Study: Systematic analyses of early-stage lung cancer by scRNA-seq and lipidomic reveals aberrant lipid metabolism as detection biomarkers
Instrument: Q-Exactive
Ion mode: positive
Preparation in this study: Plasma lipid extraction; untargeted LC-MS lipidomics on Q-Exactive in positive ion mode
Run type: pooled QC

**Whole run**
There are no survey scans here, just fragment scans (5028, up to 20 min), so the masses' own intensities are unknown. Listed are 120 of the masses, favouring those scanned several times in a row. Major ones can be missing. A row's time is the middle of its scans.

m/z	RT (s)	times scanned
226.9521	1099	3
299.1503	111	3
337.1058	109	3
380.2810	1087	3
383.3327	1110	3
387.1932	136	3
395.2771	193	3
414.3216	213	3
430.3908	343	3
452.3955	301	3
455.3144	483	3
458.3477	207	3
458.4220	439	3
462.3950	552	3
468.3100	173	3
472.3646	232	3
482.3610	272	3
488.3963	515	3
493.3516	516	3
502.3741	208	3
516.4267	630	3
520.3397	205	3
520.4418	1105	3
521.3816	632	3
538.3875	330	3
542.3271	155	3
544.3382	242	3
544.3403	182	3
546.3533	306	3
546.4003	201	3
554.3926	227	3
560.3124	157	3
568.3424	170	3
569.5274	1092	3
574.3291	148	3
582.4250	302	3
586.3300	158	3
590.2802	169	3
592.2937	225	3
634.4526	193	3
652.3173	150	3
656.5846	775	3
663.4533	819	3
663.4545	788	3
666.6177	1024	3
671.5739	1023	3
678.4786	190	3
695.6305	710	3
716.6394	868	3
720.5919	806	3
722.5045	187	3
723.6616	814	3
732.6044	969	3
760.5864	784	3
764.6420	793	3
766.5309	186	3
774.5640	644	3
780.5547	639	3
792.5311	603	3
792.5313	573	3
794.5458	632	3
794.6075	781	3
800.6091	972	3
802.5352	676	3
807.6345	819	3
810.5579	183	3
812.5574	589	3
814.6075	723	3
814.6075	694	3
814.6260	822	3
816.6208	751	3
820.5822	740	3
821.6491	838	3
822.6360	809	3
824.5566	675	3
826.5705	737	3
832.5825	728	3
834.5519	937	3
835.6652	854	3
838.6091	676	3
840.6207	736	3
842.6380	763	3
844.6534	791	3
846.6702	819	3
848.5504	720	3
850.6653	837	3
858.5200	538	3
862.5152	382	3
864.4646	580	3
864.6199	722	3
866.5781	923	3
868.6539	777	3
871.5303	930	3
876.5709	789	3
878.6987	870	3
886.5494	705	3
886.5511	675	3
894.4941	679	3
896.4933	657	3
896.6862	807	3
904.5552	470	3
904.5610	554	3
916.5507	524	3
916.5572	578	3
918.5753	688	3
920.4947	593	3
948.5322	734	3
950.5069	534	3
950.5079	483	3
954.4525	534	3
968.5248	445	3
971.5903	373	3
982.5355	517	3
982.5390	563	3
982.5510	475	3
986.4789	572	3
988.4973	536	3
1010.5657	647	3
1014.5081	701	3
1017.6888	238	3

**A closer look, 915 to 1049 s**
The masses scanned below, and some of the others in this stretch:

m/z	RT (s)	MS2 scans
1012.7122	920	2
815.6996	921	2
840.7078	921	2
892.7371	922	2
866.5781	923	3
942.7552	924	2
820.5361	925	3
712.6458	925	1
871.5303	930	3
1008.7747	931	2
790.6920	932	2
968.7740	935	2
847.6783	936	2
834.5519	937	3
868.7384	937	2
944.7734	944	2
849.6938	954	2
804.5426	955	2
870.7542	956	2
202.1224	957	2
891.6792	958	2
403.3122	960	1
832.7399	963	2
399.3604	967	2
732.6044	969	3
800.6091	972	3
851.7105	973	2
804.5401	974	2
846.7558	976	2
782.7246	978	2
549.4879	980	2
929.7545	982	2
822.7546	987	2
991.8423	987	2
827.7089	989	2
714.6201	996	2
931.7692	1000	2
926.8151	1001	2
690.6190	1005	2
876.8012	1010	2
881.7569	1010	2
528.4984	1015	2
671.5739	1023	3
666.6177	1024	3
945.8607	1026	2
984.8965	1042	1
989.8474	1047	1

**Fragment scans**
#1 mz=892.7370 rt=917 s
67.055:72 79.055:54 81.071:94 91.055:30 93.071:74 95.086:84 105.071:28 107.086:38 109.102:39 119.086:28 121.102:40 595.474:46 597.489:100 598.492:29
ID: Ion formula C57H98NO6+; adduct and structure open. Likely class: Glycerolipids.
Annotated peaks: 597.489 = C39H65O4+ | 595.474 = C39H63O4+ | 121.102 = C9H13+ | 119.086 = C9H11+ | 109.102 = C8H13+ | 107.086 = C8H11+ | 105.071 = C8H9+ | 95.086 = C7H11+ | 93.071 = C7H9+ | 91.055 = C7H7+ | 81.071 = C6H9+ | 79.055 = C6H7+ | 67.055 = C5H7+

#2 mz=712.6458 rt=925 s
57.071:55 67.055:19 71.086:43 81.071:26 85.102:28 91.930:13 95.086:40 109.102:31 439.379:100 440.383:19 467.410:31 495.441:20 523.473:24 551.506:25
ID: triacylglycerol; TG 40:0; C43H82O6; [M+NH4]+.
Annotated peaks: 551.506 = C35H67O4+ (C8H19NO2 lost) | 523.473 = C33H63O4+ (C10H23NO2 lost) | 495.441 = C31H59O4+ | 467.410 = C29H55O4+ | 439.379 = C27H51O4+ | 109.102 = C8H13+ | 95.086 = C7H11+ | 85.102 = C6H13+ | 81.071 = C6H9+ | 71.086 = C5H11+ | 67.055 = C5H7+ | 57.071 = C4H9+

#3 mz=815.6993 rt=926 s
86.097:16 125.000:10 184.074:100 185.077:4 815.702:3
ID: Fragments are those of a sphingomyelin. Mass fits SM 42:1;O2, C47H95N2O6P, as [M+H]+. Only the total of carbons and double bonds is known.
Annotated peaks: 815.702 = precursor | 184.074 = C5H15NO4P+ | 125.000 = C2H6O4P+ | 86.097 = C5H12N+

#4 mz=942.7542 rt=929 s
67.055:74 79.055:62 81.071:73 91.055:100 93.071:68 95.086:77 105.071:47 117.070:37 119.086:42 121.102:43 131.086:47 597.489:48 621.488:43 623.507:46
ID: Ion formula C61H100NO6+; adduct and structure open. Likely class: Glycerolipids.
Annotated peaks: 623.507 = C41H67O4+ | 621.488 = C41H65O4+ | 597.489 = C39H65O4+ | 131.086 = C10H11+ | 121.102 = C9H13+ | 119.086 = C9H11+ | 117.070 = C9H9+ | 105.071 = C8H9+ | 95.086 = C7H11+ | 93.071 = C7H9+ | 91.055 = C7H7+ | 81.071 = C6H9+ | 79.055 = C6H7+ | 67.055 = C5H7+

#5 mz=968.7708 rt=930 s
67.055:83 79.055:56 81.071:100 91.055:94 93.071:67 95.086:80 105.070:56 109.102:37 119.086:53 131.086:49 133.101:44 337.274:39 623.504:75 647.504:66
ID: Ion formula C63H102NO6+; adduct and structure open. Likely class: Glycerolipids.
Annotated peaks: 647.504 = C43H67O4+ | 623.504 = C41H67O4+ | 337.274 = C21H37O3+ | 133.101 = C10H13+ | 131.086 = C10H11+ | 119.086 = C9H11+ | 109.102 = C8H13+ | 105.070 = C8H9+ | 95.086 = C7H11+ | 93.071 = C7H9+ | 91.055 = C7H7+ | 81.071 = C6H9+ | 79.055 = C6H7+ | 67.055 = C5H7+

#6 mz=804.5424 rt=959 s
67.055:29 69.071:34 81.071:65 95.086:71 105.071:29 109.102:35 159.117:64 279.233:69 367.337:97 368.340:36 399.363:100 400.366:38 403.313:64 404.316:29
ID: Small ions: 159.117 C12H15+, 109.102 C8H13+, 105.071 C8H9+, 95.086 C7H11+, 81.071 C6H9+, 69.071 C5H9+, 67.055 C5H7+. Formula: undetermined. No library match.

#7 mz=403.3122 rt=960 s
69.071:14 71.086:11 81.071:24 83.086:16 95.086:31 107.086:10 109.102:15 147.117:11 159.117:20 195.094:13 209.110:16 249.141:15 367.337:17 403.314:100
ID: Neutral losses: HCl to 367.337. Small ions: 109.102 C8H13+, 107.086 C8H11+, 95.086 C7H11+, 83.086 C6H11+, 81.071 C6H9+, 71.086 C5H11+, 69.071 C5H9+. Candidate ion formulas, none certain: C28H39N2+ 0.21. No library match.

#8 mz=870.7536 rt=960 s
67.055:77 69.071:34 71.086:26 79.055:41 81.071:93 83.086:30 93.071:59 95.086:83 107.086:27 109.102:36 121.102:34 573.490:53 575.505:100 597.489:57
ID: Level 3: TG 52:5 | C55H96O6 | [M+NH4]+.
Annotated peaks: 597.489 = C39H65O4+ | 575.505 = C37H67O4+ | 573.490 = C37H65O4+ | 121.102 = C9H13+ | 109.102 = C8H13+ | 107.086 = C8H11+ | 95.086 = C7H11+ | 93.071 = C7H9+ | 83.086 = C6H11+ | 81.071 = C6H9+ | 79.055 = C6H7+ | 71.086 = C5H11+ | 69.071 = C5H9+ | 67.055 = C5H7+

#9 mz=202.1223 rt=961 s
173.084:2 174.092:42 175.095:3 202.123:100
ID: Tentatively 6-ethoxy-2,4-dimethylquinoline, CCOc1ccc2nc(C)cc(C)c2c1 (C13H15NO, [M+H]+).
Structure candidates for C13H15NO [M+H]+, most likely first: 6-ethoxy-2,4-dimethylquinoline, CCOc1ccc2nc(C)cc(C)c2c1: 66% | not listed: 34%
Annotated peaks: 202.123 = precursor | 174.092 = C11H12NO+ (C2H4 lost)

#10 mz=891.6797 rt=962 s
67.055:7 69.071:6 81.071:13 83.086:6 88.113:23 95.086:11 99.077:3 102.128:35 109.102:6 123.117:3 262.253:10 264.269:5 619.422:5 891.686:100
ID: Appears at about the same time as scan 8, and together they fit one molecule, C55H96O6, as [M+NH4]+ there and [M+K]+ here. The ion is then C55H96KO6+.

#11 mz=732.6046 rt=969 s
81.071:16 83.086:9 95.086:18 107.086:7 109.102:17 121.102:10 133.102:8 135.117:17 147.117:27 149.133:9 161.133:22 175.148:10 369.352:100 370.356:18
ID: Small ions: 147.117 C11H15+, 135.117 C10H15+, 133.102 C10H13+, 121.102 C9H13+, 109.102 C8H13+, 107.086 C8H11+, 95.086 C7H11+, 83.086 C6H11+, 81.071 C6H9+. Formula: undetermined. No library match.

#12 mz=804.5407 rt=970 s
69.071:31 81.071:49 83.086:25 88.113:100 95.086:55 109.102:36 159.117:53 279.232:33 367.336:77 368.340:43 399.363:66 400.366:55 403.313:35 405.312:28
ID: Small ions: 159.117 C12H15+, 109.102 C8H13+, 95.086 C7H11+, 88.113 C5H14N+, 83.086 C6H11+, 81.071 C6H9+, 69.071 C5H9+. Formula: undetermined. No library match.

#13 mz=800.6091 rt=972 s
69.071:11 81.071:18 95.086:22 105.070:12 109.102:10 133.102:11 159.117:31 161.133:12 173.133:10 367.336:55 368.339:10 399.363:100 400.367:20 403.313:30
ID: Small ions: 133.102 C10H13+, 109.102 C8H13+, 105.070 C8H9+, 95.086 C7H11+, 81.071 C6H9+, 69.071 C5H9+. Formula: undetermined. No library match.

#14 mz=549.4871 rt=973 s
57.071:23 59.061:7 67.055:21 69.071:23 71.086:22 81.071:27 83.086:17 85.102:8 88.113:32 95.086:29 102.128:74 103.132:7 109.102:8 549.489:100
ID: Ion formula C35H65O4+; adduct and structure open. This scan alone may not settle the call.
Annotated peaks: 549.489 = precursor | 109.102 = C8H13+ | 95.086 = C7H11+ | 85.102 = C6H13+ | 83.086 = C6H11+ | 81.071 = C6H9+ | 71.086 = C5H11+ | 69.071 = C5H9+ | 67.055 = C5H7+ | 57.071 = C4H9+

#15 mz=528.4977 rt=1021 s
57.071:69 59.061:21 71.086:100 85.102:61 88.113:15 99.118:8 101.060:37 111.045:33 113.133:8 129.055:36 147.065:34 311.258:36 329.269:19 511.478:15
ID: Ion C32H66NO4+, likely [M+NH4]+ of C32H62O4; structure open. Likely class: Fatty Acyls.
Structure candidates for C32H62O4 [M+NH4]+, most likely first: bis(11-methyldodecyl) hexanedioate, CC(C)CCCCCCCCCCOC(=O)CCCCC(=O)OCCCCCCCCCCC(C)C: 16% | ditridecyl hexanedioate, CCCCCCCCCCCCCOC(=O)CCCCC(=O)OCCCCCCCCCCCCC: 12% | not listed: 72%
Annotated peaks: 511.478 = C32H63O4+ (NH3 lost) | 329.269 = C19H37O4+ (C13H29N lost) | 147.065 = C6H11O4+ | 129.055 = C6H9O3+ | 113.133 = C8H17+ | 111.045 = C6H7O2+ | 101.060 = C5H9O2+ | 99.118 = C7H15+ | 85.102 = C6H13+ | 71.086 = C5H11+ | 57.071 = C4H9+

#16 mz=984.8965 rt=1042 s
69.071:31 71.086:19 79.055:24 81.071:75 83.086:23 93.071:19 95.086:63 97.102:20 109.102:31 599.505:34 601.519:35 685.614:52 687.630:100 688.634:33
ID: triacylglycerol; TG 60:4; C63H114O6; [M+NH4]+. Sum composition; the individual chains are not resolved.
Annotated peaks: 687.630 = C45H83O4+ | 685.614 = C45H81O4+ | 601.519 = C39H69O4+ | 599.505 = C39H67O4+ | 109.102 = C8H13+ | 97.102 = C7H13+ | 95.086 = C7H11+ | 93.071 = C7H9+ | 83.086 = C6H11+ | 81.071 = C6H9+ | 79.055 = C6H7+ | 71.086 = C5H11+ | 69.071 = C5H9+

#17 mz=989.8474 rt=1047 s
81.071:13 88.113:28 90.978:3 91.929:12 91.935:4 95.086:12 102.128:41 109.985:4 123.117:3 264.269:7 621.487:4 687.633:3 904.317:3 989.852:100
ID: Appears at about the same time as scan 16, and the two masses fit one molecule, C63H114O6, as [M+NH4]+ there and [M+Na]+ here. So this ion is probably C63H114NaO6+.

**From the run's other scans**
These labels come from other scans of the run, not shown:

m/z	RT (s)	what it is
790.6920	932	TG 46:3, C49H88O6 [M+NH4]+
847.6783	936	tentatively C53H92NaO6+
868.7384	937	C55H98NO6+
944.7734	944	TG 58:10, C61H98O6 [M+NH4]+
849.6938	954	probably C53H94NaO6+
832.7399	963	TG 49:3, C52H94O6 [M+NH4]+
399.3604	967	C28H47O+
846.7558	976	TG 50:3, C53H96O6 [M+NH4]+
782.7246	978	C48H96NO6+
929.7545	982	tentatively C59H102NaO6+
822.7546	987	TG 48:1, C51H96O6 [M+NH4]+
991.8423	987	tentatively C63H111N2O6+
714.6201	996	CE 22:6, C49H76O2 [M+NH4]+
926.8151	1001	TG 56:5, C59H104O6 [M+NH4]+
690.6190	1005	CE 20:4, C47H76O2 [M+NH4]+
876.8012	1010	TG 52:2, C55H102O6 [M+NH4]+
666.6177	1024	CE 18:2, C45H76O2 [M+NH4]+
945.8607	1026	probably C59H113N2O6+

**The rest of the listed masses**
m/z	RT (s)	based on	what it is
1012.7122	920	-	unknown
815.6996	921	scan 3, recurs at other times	SM 42:1;O2, C47H95N2O6P [M+H]+ (perhaps background, or a peak's tail)
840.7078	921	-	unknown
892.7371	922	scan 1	C57H98NO6+
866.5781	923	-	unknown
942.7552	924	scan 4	C61H100NO6+
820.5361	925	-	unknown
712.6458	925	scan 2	TG 40:0, C43H82O6 [M+NH4]+
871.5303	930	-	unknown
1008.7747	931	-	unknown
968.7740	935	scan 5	C63H102NO6+
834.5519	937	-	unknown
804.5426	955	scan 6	unknown
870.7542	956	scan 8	TG 52:5, C55H96O6 [M+NH4]+
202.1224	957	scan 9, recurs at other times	tentatively 6-ethoxy-2,4-dimethylquinoline, C13H15NO [M+H]+ (perhaps background, or a peak's tail)
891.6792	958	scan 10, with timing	probably [M+K]+ of the molecule that gives 870.7542 (TG 52:5)
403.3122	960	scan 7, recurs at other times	unknown (perhaps background, or a peak's tail)
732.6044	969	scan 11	unknown
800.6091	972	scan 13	unknown
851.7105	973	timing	probably [M+Na]+ of the molecule that gives 846.7558 (TG 50:3)
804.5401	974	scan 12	unknown
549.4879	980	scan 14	probably C35H65O4+
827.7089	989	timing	probably [M+Na]+ of the molecule that gives 822.7546 (TG 48:1)
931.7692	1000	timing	probably [M+Na]+ of the molecule that gives 926.8151 (TG 56:5)
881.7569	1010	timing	probably [M+Na]+ of the molecule that gives 876.8012 (TG 52:2)
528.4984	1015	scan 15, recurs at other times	probably C32H62O4 [M+NH4]+ (perhaps background, or a peak's tail)
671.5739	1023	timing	probably [M+Na]+ of the molecule that gives 666.6177 (CE 18:2)
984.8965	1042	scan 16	TG 60:4, C63H114O6 [M+NH4]+
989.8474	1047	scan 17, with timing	probably [M+Na]+ of the molecule that gives 984.8965 (TG 60:4)

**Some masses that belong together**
- At 956 s, 2 masses probably come from one molecule, TG 52:5 (C55H96O6): 870.7542 [M+NH4]+ and 891.6792 [M+K]+.
- At 976 s, 2 masses probably come from one molecule, TG 50:3 (C53H96O6): 846.7558 [M+NH4]+ and 851.7105 [M+Na]+.
- At 987 s, 2 masses probably come from one molecule, TG 48:1 (C51H96O6): 822.7546 [M+NH4]+ and 827.7089 [M+Na]+.
- At 1001 s, 2 masses probably come from one molecule, TG 56:5 (C59H104O6): 926.8151 [M+NH4]+ and 931.7692 [M+Na]+.
- At 1010 s, 2 masses probably come from one molecule, TG 52:2 (C55H102O6): 876.8012 [M+NH4]+ and 881.7569 [M+Na]+.
- At 1024 s, 2 masses probably come from one molecule, CE 18:2 (C45H76O2): 666.6177 [M+NH4]+ and 671.5739 [M+Na]+.
- At 1042 s, 2 masses probably come from one molecule, TG 60:4 (C63H114O6): 984.8965 [M+NH4]+ and 989.8474 [M+Na]+.